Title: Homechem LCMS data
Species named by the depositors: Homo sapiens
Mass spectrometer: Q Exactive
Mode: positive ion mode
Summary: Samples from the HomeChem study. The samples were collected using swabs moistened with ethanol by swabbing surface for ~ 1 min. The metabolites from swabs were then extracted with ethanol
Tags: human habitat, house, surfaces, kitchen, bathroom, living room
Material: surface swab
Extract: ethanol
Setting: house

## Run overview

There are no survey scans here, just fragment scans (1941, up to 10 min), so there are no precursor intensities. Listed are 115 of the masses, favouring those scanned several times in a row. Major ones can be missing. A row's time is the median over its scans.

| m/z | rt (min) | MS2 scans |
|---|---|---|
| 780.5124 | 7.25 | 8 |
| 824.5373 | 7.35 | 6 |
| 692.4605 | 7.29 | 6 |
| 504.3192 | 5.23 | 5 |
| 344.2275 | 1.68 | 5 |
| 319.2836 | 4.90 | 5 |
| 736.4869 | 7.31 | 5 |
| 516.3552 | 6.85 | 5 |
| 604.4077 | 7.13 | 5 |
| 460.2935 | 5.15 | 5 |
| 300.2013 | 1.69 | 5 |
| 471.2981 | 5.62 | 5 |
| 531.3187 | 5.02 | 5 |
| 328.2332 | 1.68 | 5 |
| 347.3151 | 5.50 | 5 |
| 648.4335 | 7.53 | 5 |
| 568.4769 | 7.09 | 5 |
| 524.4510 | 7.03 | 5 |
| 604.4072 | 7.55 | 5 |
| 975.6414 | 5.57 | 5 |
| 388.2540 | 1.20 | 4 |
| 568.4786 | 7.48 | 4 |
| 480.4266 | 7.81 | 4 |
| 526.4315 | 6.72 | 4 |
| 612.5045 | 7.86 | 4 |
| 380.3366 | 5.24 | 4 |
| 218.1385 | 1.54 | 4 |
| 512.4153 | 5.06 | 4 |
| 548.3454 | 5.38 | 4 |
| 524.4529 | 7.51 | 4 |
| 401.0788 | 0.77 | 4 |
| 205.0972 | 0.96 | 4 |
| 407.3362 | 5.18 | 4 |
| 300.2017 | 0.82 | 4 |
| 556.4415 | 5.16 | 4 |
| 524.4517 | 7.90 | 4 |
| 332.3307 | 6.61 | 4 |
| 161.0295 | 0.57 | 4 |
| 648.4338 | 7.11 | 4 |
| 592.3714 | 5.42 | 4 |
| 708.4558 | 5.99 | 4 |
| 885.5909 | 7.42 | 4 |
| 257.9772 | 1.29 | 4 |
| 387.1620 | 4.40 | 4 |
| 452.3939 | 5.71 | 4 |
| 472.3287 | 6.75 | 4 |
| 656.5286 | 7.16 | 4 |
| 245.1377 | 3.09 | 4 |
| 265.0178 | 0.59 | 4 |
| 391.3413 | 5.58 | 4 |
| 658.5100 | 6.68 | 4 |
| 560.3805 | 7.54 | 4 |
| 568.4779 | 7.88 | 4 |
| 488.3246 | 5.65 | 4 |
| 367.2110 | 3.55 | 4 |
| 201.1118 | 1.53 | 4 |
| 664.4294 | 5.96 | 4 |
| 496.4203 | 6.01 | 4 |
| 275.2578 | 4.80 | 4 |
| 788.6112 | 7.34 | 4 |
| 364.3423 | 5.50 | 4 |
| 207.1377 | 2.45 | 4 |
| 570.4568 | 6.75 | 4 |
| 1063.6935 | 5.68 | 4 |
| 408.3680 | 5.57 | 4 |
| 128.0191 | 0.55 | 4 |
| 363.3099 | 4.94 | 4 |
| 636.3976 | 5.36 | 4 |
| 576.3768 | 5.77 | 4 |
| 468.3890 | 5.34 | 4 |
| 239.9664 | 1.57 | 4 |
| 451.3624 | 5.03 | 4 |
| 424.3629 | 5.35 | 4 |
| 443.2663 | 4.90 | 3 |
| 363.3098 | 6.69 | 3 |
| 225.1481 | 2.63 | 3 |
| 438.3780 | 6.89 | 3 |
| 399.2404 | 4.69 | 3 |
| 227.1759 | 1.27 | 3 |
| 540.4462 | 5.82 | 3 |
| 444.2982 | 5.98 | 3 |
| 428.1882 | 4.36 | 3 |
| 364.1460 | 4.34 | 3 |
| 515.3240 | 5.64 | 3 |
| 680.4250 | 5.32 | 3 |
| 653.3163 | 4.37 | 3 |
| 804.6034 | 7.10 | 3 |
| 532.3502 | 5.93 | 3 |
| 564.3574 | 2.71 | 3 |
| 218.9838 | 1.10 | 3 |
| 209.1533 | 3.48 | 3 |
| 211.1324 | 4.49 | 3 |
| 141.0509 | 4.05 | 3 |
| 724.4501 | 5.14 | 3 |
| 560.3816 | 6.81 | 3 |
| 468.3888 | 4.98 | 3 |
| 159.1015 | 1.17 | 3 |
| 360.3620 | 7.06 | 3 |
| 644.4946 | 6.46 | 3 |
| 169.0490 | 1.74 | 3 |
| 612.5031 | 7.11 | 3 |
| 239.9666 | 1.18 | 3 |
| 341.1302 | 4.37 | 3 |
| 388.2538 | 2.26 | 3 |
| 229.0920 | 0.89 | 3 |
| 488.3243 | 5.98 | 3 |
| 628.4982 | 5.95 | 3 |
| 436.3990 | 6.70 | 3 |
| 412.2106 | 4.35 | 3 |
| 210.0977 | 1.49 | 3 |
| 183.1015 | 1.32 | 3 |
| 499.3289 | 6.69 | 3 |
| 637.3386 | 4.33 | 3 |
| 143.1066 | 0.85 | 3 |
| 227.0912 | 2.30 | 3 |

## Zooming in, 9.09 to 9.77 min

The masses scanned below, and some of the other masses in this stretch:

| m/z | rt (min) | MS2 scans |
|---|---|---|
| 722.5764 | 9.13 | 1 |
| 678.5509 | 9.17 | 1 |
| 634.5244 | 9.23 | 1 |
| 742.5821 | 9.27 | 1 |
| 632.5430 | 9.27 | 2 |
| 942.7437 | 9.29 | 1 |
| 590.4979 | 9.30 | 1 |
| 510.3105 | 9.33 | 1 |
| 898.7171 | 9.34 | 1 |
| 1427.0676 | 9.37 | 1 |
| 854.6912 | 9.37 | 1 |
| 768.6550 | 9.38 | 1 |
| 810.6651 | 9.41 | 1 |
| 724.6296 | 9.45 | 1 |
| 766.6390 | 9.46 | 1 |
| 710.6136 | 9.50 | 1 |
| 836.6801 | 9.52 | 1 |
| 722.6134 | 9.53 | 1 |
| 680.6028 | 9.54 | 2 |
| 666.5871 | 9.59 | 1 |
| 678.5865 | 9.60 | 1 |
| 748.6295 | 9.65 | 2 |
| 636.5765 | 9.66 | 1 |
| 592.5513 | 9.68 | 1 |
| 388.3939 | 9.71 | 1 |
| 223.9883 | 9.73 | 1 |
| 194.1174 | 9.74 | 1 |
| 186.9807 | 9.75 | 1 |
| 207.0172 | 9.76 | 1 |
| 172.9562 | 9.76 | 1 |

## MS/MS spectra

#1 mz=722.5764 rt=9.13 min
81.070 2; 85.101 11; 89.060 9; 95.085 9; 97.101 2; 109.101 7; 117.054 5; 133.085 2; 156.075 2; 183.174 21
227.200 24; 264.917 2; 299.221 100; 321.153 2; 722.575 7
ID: Formula candidates: C39H80NO10+ 0.81. If C39H80NO10+: peaks explained: 299.221 C17H31O4+, 227.200 C14H27O2+, 183.174 C12H23O+, 117.054 C5H9O3+, 109.101 C8H13+, 95.085 C7H11+, 85.101 C6H13+. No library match.

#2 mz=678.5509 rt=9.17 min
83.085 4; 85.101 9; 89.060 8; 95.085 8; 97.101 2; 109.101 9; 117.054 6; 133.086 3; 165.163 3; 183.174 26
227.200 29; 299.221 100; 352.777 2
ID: Formula candidates: C37H76NO9+ 0.85. Top candidate: [M+NH4]+ of C37H72O9. If C37H76NO9+: fragments: 299.221 C17H31O4+, 227.200 C14H27O2+, 183.174 C12H23O+, 117.054 C5H9O3+, 109.101 C8H13+, 95.085 C7H11+, 85.101 C6H13+. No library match.

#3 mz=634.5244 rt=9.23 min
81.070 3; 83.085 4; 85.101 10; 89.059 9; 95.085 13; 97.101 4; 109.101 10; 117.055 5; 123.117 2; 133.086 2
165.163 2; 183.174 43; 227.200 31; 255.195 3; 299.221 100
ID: Formula candidates: C35H72NO8+ 0.84. Top candidate: [M+NH4]+ of C35H68O8. If C35H72NO8+: assigned product ions: 299.221 C17H31O4+, 227.200 C14H27O2+, 183.174 C12H23O+, 117.055 C5H9O3+, 109.101 C8H13+, 97.101 C7H13+, 95.085 C7H11+, 85.101 C6H13+, 83.085 C6H11+. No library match.

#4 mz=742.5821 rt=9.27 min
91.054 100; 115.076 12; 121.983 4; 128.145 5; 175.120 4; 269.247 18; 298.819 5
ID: Formula candidates: C42H80NO9+ 0.72. Top candidate: [M+H]+ of C42H79NO9. If C42H80NO9+: fragment formulas: 269.247 C17H33O2+, 115.076 C6H11O2+, 91.054 C7H7+. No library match.

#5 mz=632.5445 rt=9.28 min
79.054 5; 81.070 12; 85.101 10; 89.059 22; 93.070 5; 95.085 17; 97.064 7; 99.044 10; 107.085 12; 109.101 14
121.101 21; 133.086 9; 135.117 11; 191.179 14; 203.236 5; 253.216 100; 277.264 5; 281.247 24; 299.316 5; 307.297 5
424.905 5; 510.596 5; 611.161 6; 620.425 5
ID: Formula candidates: C36H74NO7+ 0.86. Top candidate: [M+NH4]+ of C36H70O7. If C36H74NO7+: assigned ions: 281.247 C18H33O2+, 253.216 C16H29O2+, 191.179 C14H23+, 135.117 C10H15+, 121.101 C9H13+, 109.101 C8H13+, 107.085 C8H11+, 99.044 C5H7O2+, 97.064 C6H9O+, 95.085 C7H11+, 93.070 C7H9+, 85.101 C6H13+, 81.070 C6H9+, 79.054 C6H7+. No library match.

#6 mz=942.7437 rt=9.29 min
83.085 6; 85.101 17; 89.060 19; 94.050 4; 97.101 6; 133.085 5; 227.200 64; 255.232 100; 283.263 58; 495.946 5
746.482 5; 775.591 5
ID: Low-mass fragments fit 97.101 C7H13+, 89.060 C4H9O2+, 85.101 C6H13+, 83.085 C6H11+. Often a marker: 89.060 (polyethylene glycol unit); isomers are possible. Formula: undetermined. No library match.

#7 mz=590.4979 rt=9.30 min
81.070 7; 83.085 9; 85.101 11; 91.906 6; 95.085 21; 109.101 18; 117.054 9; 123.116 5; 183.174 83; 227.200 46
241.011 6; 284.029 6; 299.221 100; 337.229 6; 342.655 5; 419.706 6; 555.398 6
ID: Tentative composition C33H68NO7+.
Assigned peaks:
- m/z 81.070 C6H9+
- m/z 83.085 C6H11+
- m/z 85.101 C6H13+
- m/z 95.085 C7H11+
- m/z 109.101 C8H13+
- m/z 117.054 C5H9O3+
- m/z 123.116 C9H15+
- m/z 183.174 C12H23O+
- m/z 227.200 C14H27O2+
- m/z 299.221 C17H31O4+

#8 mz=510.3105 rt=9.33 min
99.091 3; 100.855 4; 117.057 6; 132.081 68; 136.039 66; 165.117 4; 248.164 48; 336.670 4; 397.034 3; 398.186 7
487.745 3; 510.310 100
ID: C33H39N3O2, seen as [M+H]+. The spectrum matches Cyasorb, CCCCCCCCOc1ccc(-c2nc(-c3ccc(C)cc3C)nc(-c3ccc(C)cc3C)n2)c(O)c1 (MSI level 2). Isomers are not excluded.
Assigned peaks:
- m/z 132.081 C9H10N+
- m/z 136.039 C7H6NO2+
- m/z 248.164 C15H22NO2+
- m/z 398.186 C25H24N3O2+
- m/z 510.310 precursor

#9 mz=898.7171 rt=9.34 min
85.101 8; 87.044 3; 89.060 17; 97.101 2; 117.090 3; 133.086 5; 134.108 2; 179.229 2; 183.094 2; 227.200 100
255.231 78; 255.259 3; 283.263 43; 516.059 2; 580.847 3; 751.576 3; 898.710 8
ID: Low-mass fragments fit 89.060 C4H9O2+, 85.101 C6H13+. Often a marker: 89.060 (polyethylene glycol unit); isomers are possible. Formula: undetermined. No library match.

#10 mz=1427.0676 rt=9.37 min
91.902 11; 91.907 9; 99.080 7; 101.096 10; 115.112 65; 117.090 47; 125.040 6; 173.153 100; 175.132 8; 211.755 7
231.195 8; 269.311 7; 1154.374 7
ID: Low-mass fragments fit 173.153 C10H21O2+, 117.090 C6H13O2+, 115.112 C7H15O+, 101.096 C6H13O+, 99.080 C6H11O+. Formula: undetermined. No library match.

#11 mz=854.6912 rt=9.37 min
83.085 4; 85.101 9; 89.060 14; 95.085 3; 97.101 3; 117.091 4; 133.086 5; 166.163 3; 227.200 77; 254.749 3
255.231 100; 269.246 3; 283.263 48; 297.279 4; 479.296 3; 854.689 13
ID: C46H96NO12+; most likely C46H92O12 as [M+NH4]+. No structure assigned. Class: Fatty Acyls.
Ranked candidates for C46H92O12 [M+NH4]+:
- CCCCCCCCCCCCCC(=O)OCCOCCOCCOCCOCCOCCOCCOCCOCCOCCOCCCCCCCCCCCC (in silico) (0.15)
- CCCCCCCCCCCCCCOCCOCCOCCOCCOCCOCCOCCOCCOCCOCCOC(=O)CCCCCCCCCCC (in silico) (0.06)
- other (0.79)
Assigned peaks:
- m/z 85.101 C6H13+
- m/z 227.200 C14H27O2+
- m/z 255.231 C16H31O2+
- m/z 283.263 C18H35O2+
- m/z 854.689 precursor

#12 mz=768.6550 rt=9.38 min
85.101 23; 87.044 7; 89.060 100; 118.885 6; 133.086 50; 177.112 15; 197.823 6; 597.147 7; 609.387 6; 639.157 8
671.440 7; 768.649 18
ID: Low-mass fragments fit 89.060 C4H9O2+, 87.044 C4H7O2+, 85.101 C6H13+. Often a marker: 89.060 (polyethylene glycol unit); isomers are possible. Formula: undetermined. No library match.

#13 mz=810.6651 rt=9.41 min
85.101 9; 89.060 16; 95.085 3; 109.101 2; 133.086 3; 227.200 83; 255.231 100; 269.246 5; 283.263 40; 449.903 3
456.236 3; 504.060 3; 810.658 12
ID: C44H92NO11+; most likely C44H88O11 as [M+NH4]+. No structure assigned.
Ranked candidates for C44H88O11 [M+NH4]+:
- CCCCCCCCCCCCCC(=O)OCCOCCOCCOCCOCCOCCOCCOCCOCCOCCCCCCCCCCCC (in silico) (0.14)
- CCCCCCCCCCCCCCOCCOCCOCCOCCOCCOCCOCCOCCOCCOC(=O)CCCCCCCCCCC (in silico) (0.06)
- other (0.80)
Assigned peaks:
- m/z 85.101 C6H13+
- m/z 227.200 C14H27O2+
- m/z 255.231 C16H31O2+
- m/z 283.263 C18H35O2+
- m/z 810.658 precursor

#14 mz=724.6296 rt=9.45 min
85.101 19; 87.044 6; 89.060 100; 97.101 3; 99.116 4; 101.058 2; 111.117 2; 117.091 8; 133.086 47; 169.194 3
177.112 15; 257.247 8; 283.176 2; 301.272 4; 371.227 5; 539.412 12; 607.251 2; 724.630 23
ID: Low-mass fragments fit 117.091 C6H13O2+, 89.060 C4H9O2+, 87.044 C4H7O2+, 85.101 C6H13+. Often a marker: 89.060 (polyethylene glycol unit); isomers are possible. Formula: undetermined. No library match.

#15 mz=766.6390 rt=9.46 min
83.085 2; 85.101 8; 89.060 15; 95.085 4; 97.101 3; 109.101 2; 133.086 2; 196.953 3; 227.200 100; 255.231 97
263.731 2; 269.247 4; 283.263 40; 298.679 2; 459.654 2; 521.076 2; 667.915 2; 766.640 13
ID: Tentative composition C42H88NO10+.
Ranked candidates for C42H84O10 [M+NH4]+:
- CCCCCCCCCCCCCC(=O)OCCOCCOCCOCCOCCOCCOCCOCCOCCCCCCCCCCCC (in silico) (0.14)
- CCCCCCCCCCCCCCOCCOCCOCCOCCOCCOCCOCCOCCOC(=O)CCCCCCCCCCC (in silico) (0.03)
- other (0.83)
Assigned peaks:
- m/z 85.101 C6H13+
- m/z 95.085 C7H11+
- m/z 227.200 C14H27O2+
- m/z 255.231 C16H31O2+
- m/z 269.247 C17H33O2+
- m/z 283.263 C18H35O2+
- m/z 766.640 precursor

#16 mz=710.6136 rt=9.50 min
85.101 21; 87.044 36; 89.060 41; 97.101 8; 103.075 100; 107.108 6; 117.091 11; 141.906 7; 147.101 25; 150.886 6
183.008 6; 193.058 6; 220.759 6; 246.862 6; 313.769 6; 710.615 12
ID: Low-mass fragments fit 147.101 C7H15O3+, 117.091 C6H13O2+, 103.075 C5H11O2+, 97.101 C7H13+, 89.060 C4H9O2+, 87.044 C4H7O2+, 85.101 C6H13+. Often a marker: 89.060 (polyethylene glycol unit); isomers are possible. Formula: undetermined. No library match.

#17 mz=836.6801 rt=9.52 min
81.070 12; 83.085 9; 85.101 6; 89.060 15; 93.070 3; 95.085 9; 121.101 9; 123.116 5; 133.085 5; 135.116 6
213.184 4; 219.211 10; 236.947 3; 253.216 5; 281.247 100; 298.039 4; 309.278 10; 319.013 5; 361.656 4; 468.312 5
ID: Low-mass fragments fit 135.116 C10H15+, 121.101 C9H13+, 95.085 C7H11+, 89.060 C4H9O2+, 85.101 C6H13+, 83.085 C6H11+, 81.070 C6H9+. Often a marker: 89.060 (polyethylene glycol unit); isomers are possible. Formula: undetermined. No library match.

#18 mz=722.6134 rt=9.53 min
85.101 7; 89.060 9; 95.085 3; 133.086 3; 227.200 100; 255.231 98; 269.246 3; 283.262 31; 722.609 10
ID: Formula candidates: C40H84NO9+ 0.83. If C40H84NO9+: fragments: 283.262 C18H35O2+, 255.231 C16H31O2+, 227.200 C14H27O2+, 85.101 C6H13+. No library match.

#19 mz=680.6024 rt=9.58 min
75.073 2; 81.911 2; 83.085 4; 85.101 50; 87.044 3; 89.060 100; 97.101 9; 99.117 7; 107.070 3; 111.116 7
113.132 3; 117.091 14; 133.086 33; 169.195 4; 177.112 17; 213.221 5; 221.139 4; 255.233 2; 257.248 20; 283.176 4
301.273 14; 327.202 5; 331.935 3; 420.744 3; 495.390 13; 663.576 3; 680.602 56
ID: C38H82NO8+; most likely C38H78O8 as [M+NH4]+. No structure assigned.
Assigned peaks:
- m/z 85.101 C6H13+
- m/z 97.101 C7H13+
- m/z 99.117 C7H15+
- m/z 111.116 C8H15+
- m/z 117.091 C6H13O2+
- m/z 169.195 C12H25+
- m/z 213.221 C14H29O+
- m/z 257.248 C16H33O2+
- m/z 301.273 C18H37O3+
- m/z 680.602 precursor

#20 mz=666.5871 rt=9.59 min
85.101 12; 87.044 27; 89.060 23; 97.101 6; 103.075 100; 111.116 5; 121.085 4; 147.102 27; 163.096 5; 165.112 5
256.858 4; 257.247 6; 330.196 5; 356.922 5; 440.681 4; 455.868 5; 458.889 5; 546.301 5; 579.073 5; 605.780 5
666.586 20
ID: Low-mass fragments fit 165.112 C7H17O4+, 163.096 C7H15O4+, 147.102 C7H15O3+, 103.075 C5H11O2+, 97.101 C7H13+, 89.060 C4H9O2+, 87.044 C4H7O2+, 85.101 C6H13+. Often a marker: 89.060 (polyethylene glycol unit); isomers are possible. Formula: undetermined. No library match.

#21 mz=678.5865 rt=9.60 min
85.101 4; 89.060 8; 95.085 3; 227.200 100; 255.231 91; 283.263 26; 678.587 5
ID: Formula candidates: C38H80NO8+ 0.86. If C38H80NO8+: assigned ions: 283.263 C18H35O2+, 255.231 C16H31O2+, 227.200 C14H27O2+, 85.101 C6H13+. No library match.

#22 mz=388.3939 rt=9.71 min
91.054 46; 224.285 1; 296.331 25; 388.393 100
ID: [M]+ of C27H50N: N-Benzyldimethylstearyl ammonium, CCCCCCCCCCCCCCCCCC[N+](C)(C)Cc1ccccc1, or an isomer much like it.
Ranked candidates for C27H50N [M]+:
- N-Benzyldimethylstearyl ammonium, CCCCCCCCCCCCCCCCCC[N+](C)(C)Cc1ccccc1 (0.48)
- other (0.52)
Assigned peaks:
- m/z 91.054 C7H7+
- m/z 296.331 C20H42N+
- m/z 388.393 precursor

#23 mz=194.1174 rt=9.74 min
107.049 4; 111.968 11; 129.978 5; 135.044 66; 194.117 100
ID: Composition C11H16NO2+; not identified further.
Ranked candidates for C11H16NO2 [M]+:
- (4-carboxyphenyl)methyl-trimethylazanium, C[N+](C)(C)Cc1ccc(C(=O)O)cc1 (0.32)
- other (0.68)
Assigned peaks:
- m/z 107.049 C7H7O+
- m/z 135.044 C8H7O2+
- m/z 194.117 precursor

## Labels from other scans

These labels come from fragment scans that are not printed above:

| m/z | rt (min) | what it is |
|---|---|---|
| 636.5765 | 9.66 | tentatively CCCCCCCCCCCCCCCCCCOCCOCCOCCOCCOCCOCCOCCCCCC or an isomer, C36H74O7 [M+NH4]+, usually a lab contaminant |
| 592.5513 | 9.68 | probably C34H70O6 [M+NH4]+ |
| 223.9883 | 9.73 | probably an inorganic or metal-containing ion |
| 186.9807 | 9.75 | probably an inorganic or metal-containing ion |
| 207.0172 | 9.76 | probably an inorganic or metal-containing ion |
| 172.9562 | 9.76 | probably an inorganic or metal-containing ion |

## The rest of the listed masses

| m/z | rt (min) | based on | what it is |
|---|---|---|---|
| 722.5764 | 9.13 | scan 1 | unknown |
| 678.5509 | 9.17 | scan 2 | unknown |
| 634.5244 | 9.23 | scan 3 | unknown |
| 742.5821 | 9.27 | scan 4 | unknown |
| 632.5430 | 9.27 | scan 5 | unknown |
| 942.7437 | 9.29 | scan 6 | unknown |
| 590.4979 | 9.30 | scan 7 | tentatively C33H68NO7+ |
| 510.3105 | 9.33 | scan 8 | putatively Cyasorb, C33H39N3O2 [M+H]+, usually a lab contaminant |
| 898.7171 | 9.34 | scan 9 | unknown |
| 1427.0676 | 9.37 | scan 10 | unknown |
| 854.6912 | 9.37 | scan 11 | probably C46H92O12 [M+NH4]+ |
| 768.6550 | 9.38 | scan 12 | unknown |
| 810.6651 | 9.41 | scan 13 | probably C44H88O11 [M+NH4]+ |
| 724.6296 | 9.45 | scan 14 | unknown |
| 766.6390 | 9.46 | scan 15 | tentatively C42H88NO10+ |
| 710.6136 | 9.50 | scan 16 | unknown |
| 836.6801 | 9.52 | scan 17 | unknown |
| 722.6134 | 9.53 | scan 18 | unknown |
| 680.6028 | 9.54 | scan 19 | probably C38H78O8 [M+NH4]+ |
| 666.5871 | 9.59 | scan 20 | unknown |
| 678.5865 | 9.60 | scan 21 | unknown |
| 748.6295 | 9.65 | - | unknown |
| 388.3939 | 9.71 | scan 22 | N-Benzyldimethylstearyl ammonium or an isomer, C27H50N [M]+, usually a lab contaminant |
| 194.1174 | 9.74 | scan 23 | C11H16NO2+ |